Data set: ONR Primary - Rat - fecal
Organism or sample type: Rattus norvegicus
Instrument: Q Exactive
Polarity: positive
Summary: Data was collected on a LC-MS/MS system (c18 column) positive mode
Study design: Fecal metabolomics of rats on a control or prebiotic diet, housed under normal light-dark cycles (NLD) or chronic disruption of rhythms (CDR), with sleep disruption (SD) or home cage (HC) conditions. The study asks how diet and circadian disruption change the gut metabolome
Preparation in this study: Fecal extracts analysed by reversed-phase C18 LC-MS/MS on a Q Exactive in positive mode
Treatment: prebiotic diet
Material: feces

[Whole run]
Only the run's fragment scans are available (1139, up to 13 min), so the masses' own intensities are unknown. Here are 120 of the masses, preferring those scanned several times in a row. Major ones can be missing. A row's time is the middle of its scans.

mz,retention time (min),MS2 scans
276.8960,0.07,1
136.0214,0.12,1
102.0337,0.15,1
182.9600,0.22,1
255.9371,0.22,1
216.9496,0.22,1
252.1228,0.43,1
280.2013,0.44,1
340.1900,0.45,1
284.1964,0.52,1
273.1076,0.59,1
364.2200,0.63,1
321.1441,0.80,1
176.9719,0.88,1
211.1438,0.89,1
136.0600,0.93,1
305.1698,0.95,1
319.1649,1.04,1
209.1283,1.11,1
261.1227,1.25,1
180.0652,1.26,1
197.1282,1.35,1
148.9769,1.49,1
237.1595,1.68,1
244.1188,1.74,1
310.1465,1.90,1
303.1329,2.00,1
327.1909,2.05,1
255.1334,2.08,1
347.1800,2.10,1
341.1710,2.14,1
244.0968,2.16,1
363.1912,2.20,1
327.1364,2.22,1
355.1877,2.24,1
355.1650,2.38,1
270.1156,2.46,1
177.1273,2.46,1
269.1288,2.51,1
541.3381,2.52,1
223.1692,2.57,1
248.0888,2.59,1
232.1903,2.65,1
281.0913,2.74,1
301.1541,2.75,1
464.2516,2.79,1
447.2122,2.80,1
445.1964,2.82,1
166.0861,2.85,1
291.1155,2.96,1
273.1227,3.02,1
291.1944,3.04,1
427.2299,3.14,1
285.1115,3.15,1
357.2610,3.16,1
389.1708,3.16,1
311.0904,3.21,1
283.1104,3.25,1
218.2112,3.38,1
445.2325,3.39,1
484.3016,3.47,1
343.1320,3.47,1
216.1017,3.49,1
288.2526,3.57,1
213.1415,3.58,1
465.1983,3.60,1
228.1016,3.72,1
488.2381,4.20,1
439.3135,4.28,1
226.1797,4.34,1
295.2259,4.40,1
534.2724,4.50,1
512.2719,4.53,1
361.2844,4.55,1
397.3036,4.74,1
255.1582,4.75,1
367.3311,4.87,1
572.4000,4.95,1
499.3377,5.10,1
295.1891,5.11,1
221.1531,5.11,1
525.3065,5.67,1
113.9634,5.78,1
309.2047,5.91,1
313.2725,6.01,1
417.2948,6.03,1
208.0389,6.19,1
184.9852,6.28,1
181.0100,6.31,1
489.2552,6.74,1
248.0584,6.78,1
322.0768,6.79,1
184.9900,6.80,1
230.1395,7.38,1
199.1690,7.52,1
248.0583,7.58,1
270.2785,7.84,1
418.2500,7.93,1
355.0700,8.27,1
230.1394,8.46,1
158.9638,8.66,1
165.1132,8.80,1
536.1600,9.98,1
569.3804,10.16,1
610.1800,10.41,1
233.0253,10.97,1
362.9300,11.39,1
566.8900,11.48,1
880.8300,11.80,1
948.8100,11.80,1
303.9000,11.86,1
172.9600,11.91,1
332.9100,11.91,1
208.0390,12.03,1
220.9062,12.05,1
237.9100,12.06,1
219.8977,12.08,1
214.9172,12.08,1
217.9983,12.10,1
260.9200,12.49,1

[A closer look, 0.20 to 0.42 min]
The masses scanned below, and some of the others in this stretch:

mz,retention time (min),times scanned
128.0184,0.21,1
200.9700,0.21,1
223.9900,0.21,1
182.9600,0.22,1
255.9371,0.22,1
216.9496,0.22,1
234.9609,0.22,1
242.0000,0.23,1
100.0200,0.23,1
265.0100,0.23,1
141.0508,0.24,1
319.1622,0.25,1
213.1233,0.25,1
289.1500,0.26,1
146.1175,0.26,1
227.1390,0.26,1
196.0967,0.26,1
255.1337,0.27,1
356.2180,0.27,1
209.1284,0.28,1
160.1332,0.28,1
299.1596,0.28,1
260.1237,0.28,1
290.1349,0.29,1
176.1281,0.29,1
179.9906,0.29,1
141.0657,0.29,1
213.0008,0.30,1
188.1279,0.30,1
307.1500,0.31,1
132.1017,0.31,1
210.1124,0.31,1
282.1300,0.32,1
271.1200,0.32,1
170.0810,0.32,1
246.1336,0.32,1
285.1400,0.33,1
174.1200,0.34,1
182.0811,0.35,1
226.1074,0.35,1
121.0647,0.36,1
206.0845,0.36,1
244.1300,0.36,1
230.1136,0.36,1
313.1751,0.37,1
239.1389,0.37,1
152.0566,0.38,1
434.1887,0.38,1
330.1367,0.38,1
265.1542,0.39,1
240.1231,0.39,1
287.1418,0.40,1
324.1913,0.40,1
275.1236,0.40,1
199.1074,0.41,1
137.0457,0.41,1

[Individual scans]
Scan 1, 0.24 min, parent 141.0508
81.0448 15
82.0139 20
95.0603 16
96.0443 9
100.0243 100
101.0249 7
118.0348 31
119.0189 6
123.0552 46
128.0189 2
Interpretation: Probably not a sample metabolite as such: magnesium adduct ion, MgC4H9N2O2+. This scan alone may not settle the call. Confidence 0.75.

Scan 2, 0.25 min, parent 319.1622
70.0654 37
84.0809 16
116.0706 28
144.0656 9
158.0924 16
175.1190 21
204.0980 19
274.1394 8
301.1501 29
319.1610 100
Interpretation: Assigned product ions: 301.1501 C12H21N4O5+, 116.0706 C5H10NO2+, 70.0654 C4H8N+. C12H23N4O6+; most likely C12H22N4O6 as [M+H]+. No structure assigned. Confidence 0.75.

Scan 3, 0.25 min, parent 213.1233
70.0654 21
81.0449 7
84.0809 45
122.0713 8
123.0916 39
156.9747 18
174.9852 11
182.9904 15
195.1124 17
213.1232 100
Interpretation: Assigned ions: 123.0916 C7H11N2+, 84.0809 C5H10N+. Composition C10H17N2O3+; not identified further. Confidence 0.99.
Candidates for C10H16N2O3 [M+H]+, with the chance of each:
Pro-Pro, O=C(O)C1CCCN1C(=O)C1CCCN1: 0.35
none of these: 0.65

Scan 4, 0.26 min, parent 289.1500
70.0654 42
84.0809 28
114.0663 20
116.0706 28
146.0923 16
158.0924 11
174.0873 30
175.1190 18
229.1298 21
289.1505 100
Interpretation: Ion formula probably C11H21N4O5+. This ion alone may not settle the call. Confidence 0.57.

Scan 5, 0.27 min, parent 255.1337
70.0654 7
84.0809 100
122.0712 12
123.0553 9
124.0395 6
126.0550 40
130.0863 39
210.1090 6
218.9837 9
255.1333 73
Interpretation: C12H19N2O4+; most likely C12H18N2O4 as [M+H]+. No structure assigned. Confidence 0.82. Likely class: Carboxylic acids and derivatives.
Candidates for C12H18N2O4 [M+H]+, with the chance of each:
Pyridosine, Cc1cc(=O)c(O)cn1CCCCC(N)C(=O)O: 0.08
Furosine, NC(CCCCNCC(=O)c1ccco1)C(=O)O: 0.06
none of these: 0.86

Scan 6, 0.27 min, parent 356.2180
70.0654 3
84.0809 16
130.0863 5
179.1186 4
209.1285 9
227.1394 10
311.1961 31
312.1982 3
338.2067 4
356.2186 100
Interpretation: Losses from the precursor: CH3NO to 311.1961. Fragments: 311.1961 C16H27N2O4+, 227.1394 C11H19N2O3+, 84.0809 C5H10N+. C17H30N3O5+; most likely C17H29N3O5 as [M+H]+. No structure assigned. Confidence 0.77. Likely class: Carboxylic acids and derivatives.
Candidates for C17H29N3O5 [M+H]+, with the chance of each:
NC(CCCCN=C1CNCC(CC=CCC(=O)O)C1CO)C(=O)O (in silico): 0.15
none of these: 0.85

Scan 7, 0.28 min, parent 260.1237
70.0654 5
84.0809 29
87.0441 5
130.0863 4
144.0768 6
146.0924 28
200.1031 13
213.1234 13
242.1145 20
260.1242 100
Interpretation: Assigned product ions: 242.1145 C10H16N3O4+, 200.1031 C8H14N3O3+, 146.0924 C5H12N3O2+, 144.0768 C5H10N3O2+, 84.0809 C5H10N+, 70.0654 C4H8N+. Composition C10H18N3O5+; not identified further. Confidence 0.98.

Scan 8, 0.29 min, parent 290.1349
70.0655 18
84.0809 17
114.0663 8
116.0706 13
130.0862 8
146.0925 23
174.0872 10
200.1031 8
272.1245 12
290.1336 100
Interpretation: Losses from the precursor: H2O to 272.1245. Ion formula probably C11H20N3O6+. This scan alone may not settle the call. Confidence 0.88.

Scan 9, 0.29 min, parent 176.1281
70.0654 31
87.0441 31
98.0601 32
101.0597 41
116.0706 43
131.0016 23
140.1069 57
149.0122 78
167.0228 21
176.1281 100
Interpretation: Losses from the precursor: 2 H2O to 140.1069. Fragments: 140.1069 C8H14NO+, 116.0706 C5H10NO2+, 101.0597 C5H9O2+. C8H18NO3+; most likely C8H17NO3 as [M+H]+. No structure assigned. Confidence 0.99.

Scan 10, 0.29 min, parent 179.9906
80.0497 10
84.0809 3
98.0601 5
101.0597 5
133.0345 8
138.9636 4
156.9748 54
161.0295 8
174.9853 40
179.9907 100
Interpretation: Likely inorganic or metal-containing ion. Confidence 0.80.

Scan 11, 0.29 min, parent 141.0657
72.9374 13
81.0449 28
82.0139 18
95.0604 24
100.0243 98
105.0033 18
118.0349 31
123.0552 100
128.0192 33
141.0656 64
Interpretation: Losses from the precursor: H2O to 123.0552, CH2O2 to 95.0604, C2H4O2 to 81.0449. Fragment formulas: 123.0552 C6H7N2O+, 95.0604 C5H7N2+, 81.0449 C4H5N2+. C6H9N2O2+; most likely C6H8N2O2 as [M+H]+. No structure assigned.

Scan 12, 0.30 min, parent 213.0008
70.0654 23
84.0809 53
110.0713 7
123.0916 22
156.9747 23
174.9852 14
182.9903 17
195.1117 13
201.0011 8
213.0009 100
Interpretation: Losses from the precursor: CH2O to 182.9903. No confident formula. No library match.

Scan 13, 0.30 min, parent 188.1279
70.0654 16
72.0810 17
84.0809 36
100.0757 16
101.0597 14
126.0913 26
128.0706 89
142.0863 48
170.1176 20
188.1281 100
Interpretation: Assigned ions: 142.0863 C7H12NO2+, 128.0706 C6H10NO2+, 126.0913 C7H12NO+, 84.0809 C5H10N+. C9H18NO3+; most likely C9H17NO3 as [M+H]+. No structure assigned. Confidence 0.80.

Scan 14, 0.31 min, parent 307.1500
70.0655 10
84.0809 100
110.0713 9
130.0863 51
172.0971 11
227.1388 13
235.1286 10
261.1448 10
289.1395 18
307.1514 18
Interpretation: Fragments: 289.1395 C12H21N2O6+, 130.0863 C6H12NO2+, 84.0809 C5H10N+. C12H23N2O7+; most likely C12H22N2O7 as [M+H]+. No structure assigned. Confidence 0.98. Likely class: Carboxylic acids and derivatives.

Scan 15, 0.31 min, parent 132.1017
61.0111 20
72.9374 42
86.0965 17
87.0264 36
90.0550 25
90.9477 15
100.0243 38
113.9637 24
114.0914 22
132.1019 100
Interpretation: Losses from the precursor: H2O to 114.0914, C3H6 to 90.0550, CH2O2 to 86.0965. Fragments: 114.0914 C6H12NO+, 90.0550 C3H8NO2+, 86.0965 C5H12N+. C6H14NO2+; most likely C6H13NO2 as [M+H]+. No structure assigned.

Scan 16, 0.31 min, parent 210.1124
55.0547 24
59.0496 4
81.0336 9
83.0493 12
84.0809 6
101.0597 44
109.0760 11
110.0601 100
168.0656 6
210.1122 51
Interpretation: Assigned ions: 110.0601 C6H8NO+, 101.0597 C5H9O2+, 83.0493 C5H7O+, 55.0547 C4H7+. Composition C11H16NO3+; not identified further. Confidence 0.99.
Candidates for C11H15NO3 [M+H]+, with the chance of each:
5-(4-methyl-2-oxo-1-pyridinyl)pentanoic acid, Cc1ccn(CCCCC(=O)O)c(=O)c1: 0.06
5-(3-methyl-2-oxo-1-pyridinyl)pentanoic acid, Cc1cccn(CCCCC(=O)O)c1=O: 0.04
none of these: 0.90

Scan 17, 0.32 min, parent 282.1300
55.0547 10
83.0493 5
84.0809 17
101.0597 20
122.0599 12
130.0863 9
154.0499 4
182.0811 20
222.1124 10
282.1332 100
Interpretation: Fragment formulas: 182.0811 C9H12NO3+, 101.0597 C5H9O2+. C14H20NO5+; most likely C14H19NO5 as [M+H]+. No structure assigned. Confidence 0.72.

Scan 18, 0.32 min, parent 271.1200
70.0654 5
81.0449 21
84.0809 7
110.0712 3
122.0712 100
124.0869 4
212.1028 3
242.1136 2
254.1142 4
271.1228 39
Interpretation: Low-mass fragments fit 84.0809 C5H10N+, 81.0449 C4H5N2+, 70.0654 C4H8N+. No confident formula. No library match.

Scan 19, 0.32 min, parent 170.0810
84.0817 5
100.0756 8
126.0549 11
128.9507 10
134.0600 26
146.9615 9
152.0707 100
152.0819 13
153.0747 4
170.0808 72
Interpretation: Losses from the precursor: H2O to 152.0707, 2 H2O to 134.0600. [M+H]+ of C8H11NO3, probably pyridoxine, Cc1ncc(CO)c(CO)c1O. Confidence 0.76.
Candidates for C8H11NO3 [M+H]+, with the chance of each:
pyridoxine, Cc1ncc(CO)c(CO)c1O: 0.76
none of these: 0.24

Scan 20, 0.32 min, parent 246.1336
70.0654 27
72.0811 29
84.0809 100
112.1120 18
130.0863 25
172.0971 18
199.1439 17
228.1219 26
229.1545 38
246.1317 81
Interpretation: Losses from the precursor: C6H10O5 to 84.0809. Low-mass fragments fit 130.0863 C6H12NO2+, 112.1120 C7H14N+, 84.0809 C5H10N+, 72.0811 C4H10N+, 70.0654 C4H8N+. No confident formula. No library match.

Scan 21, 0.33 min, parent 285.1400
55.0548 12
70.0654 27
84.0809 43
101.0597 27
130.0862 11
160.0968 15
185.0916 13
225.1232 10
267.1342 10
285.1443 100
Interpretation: Low-mass fragments fit 84.0809 C5H10N+, 70.0654 C4H8N+, 55.0548 C4H7+. No confident formula. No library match.

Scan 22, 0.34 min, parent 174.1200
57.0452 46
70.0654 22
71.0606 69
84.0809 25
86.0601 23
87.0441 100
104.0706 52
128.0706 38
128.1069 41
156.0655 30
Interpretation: No confident formula. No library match.

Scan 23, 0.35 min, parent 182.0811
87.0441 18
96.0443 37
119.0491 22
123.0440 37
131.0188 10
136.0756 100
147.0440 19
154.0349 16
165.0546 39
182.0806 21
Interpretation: Neutral losses: H3N (ammonia) to 165.0546, CH2O2 (formic acid (or H2O + CO)) to 136.0756. Characteristic ions: 136.0756 tyrosine immonium. [M+H]+ of C9H11NO3. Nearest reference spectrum Tyrosine, c1cc(O)ccc1CC(N)C(=O)O; the fit is partial, so an isomer is as likely.

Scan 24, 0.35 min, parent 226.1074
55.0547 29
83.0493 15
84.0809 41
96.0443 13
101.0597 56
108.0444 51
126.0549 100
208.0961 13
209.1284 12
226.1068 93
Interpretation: Fragment formulas: 126.0549 C6H8NO2+, 101.0597 C5H9O2+. Composition C11H16NO4+; not identified further. Confidence 0.92.
Candidates for C11H15NO4 [M+H]+, with the chance of each:
5-(3-hydroxy-2-methyl-4-oxo-1-pyridinyl)pentanoic acid, Cc1c(O)c(=O)ccn1CCCCC(=O)O: 0.27
none of these: 0.73

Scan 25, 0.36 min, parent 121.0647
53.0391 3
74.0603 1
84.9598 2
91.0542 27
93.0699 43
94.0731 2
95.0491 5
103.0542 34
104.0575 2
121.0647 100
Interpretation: Composition C8H9O+; not identified further. Confidence 1.00.

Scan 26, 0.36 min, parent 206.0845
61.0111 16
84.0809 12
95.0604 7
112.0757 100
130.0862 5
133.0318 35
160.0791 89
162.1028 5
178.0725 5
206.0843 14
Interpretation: Peaks explained: 160.0791 C7H14NOS+, 133.0318 C5H9O2S+, 112.0757 C6H10NO+. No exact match. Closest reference: Methionine, CSCCC(N)C(=O)O ([M+H]+ 150.0583), shifted by +56.0262 (+C3H4O). Likely C8H15NO3S, observed as [M+H]+. Treat the relationship as a lead only.

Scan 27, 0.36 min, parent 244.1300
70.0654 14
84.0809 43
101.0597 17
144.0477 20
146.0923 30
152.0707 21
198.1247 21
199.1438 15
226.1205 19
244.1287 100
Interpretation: Losses from the precursor: H2O to 226.1205, CH2O2 to 198.1247. Ranked ion formulas (unconfirmed): C10H18N3O4+ 0.53. Top candidate: [M+H]+ of C10H17N3O4. Under C10H18N3O4+: fragments: 152.0707 C8H10NO2+, 146.0923 C5H12N3O2+, 84.0809 C5H10N+. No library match.

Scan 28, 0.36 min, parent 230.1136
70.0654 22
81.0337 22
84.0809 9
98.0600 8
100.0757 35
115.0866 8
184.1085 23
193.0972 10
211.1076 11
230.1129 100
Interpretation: Peaks explained: 184.1085 C8H14N3O2+, 100.0757 C5H10NO+, 81.0337 C5H5O+, 70.0654 C4H8N+. Composition C9H16N3O4+; not identified further. Confidence 0.92.

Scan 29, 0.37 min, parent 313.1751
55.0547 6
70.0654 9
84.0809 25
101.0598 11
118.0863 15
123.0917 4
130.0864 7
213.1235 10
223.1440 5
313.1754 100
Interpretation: Assigned ions: 213.1235 C10H17N2O3+, 130.0864 C6H12NO2+, 118.0863 C5H12NO2+, 101.0598 C5H9O2+, 84.0809 C5H10N+, 70.0654 C4H8N+. Ion formula probably C15H25N2O5+. Confidence 0.50.

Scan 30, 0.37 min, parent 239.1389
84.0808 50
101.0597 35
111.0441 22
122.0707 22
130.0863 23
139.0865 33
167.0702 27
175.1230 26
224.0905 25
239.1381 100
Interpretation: Fragment formulas: 101.0597 C5H9O2+, 84.0808 C5H10N+. Ion formula probably C12H19N2O3+. Confidence 0.77.

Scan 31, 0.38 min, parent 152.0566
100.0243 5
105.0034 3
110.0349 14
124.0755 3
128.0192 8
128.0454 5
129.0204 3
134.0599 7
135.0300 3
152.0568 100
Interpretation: Losses from the precursor: NH3 to 135.0300. Assigned ions: 135.0300 C5H3N4O+, 110.0349 C4H4N3O+. Composition C5H6N5O+; not identified further.

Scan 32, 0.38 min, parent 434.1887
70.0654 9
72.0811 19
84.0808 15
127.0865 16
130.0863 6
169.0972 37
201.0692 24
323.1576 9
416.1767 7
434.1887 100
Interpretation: Assigned product ions: 169.0972 C8H13N2O2+, 127.0865 C6H11N2O+, 72.0811 C4H10N+. C17H32N5O4S2+; most likely C17H31N5O4S2 as [M+H]+. No structure assigned. Confidence 0.86. Likely class: Carboxylic acids and derivatives.

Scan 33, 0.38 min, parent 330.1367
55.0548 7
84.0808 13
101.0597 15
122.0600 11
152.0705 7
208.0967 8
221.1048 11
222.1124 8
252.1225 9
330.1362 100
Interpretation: Ranked ion formulas (unconfirmed): C15H24NO5S+ 0.68. Top candidate: [M+H]+ of C15H23NO5S. Under C15H24NO5S+: fragments: 122.0600 C7H8NO+, 101.0597 C5H9O2+, 84.0808 C5H10N+. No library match.

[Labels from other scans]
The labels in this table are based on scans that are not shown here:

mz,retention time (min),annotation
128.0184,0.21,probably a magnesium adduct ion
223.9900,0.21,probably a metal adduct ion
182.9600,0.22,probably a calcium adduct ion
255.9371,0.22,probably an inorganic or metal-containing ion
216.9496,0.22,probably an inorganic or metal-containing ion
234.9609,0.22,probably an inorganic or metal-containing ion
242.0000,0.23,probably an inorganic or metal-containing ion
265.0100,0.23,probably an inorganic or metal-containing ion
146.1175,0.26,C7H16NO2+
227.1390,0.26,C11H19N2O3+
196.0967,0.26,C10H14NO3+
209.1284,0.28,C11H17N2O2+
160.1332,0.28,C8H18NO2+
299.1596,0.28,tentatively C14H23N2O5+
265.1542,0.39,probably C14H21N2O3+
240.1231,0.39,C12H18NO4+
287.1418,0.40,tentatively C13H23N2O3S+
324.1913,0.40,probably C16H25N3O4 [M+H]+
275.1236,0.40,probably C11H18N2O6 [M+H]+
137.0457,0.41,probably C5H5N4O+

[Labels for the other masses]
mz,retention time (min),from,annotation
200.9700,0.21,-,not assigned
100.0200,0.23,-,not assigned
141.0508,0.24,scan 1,probably a magnesium adduct ion
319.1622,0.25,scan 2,probably C12H22N4O6 [M+H]+
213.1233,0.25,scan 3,C10H17N2O3+
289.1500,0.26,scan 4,tentatively C11H21N4O5+
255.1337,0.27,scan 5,probably C12H18N2O4 [M+H]+
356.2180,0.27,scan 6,probably C17H29N3O5 [M+H]+
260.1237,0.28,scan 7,C10H18N3O5+
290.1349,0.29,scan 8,tentatively C11H20N3O6+
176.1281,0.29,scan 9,probably C8H17NO3 [M+H]+
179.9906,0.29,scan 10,probably an inorganic or metal-containing ion
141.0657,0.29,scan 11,probably C6H8N2O2 [M+H]+
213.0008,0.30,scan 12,not assigned
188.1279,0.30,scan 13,probably C9H17NO3 [M+H]+
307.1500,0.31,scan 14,probably C12H22N2O7 [M+H]+
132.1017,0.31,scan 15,probably C6H13NO2 [M+H]+
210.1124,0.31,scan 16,C11H16NO3+
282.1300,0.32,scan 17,probably C14H19NO5 [M+H]+
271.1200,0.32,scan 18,not assigned
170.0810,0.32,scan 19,"likely pyridoxine, C8H11NO3 [M+H]+"
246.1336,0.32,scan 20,not assigned
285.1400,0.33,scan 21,not assigned
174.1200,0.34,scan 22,not assigned
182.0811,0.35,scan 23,"tentatively Tyrosine or an isomer, C9H11NO3 [M+H]+"
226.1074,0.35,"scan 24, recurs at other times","C11H16NO4+ (perhaps background, or a peak's tail)"
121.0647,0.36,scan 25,C8H9O+
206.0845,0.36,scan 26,probably C8H15NO3S [M+H]+
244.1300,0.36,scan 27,not assigned
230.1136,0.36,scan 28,C9H16N3O4+
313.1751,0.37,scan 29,tentatively C15H25N2O5+
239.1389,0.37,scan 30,tentatively C12H19N2O3+
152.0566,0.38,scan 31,probably C5H6N5O+
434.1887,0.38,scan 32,probably C17H31N5O4S2 [M+H]+
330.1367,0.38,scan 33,not assigned
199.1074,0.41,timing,probably [M+NH4]+ of the molecule that gives 182.0811 (tentatively Tyrosine or an isomer)

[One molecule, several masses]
- At 0.35 min, 2 masses probably come from one molecule, tentatively Tyrosine or an isomer (C9H11NO3): 182.0811 [M+H]+ and 199.1074 [M+NH4]+.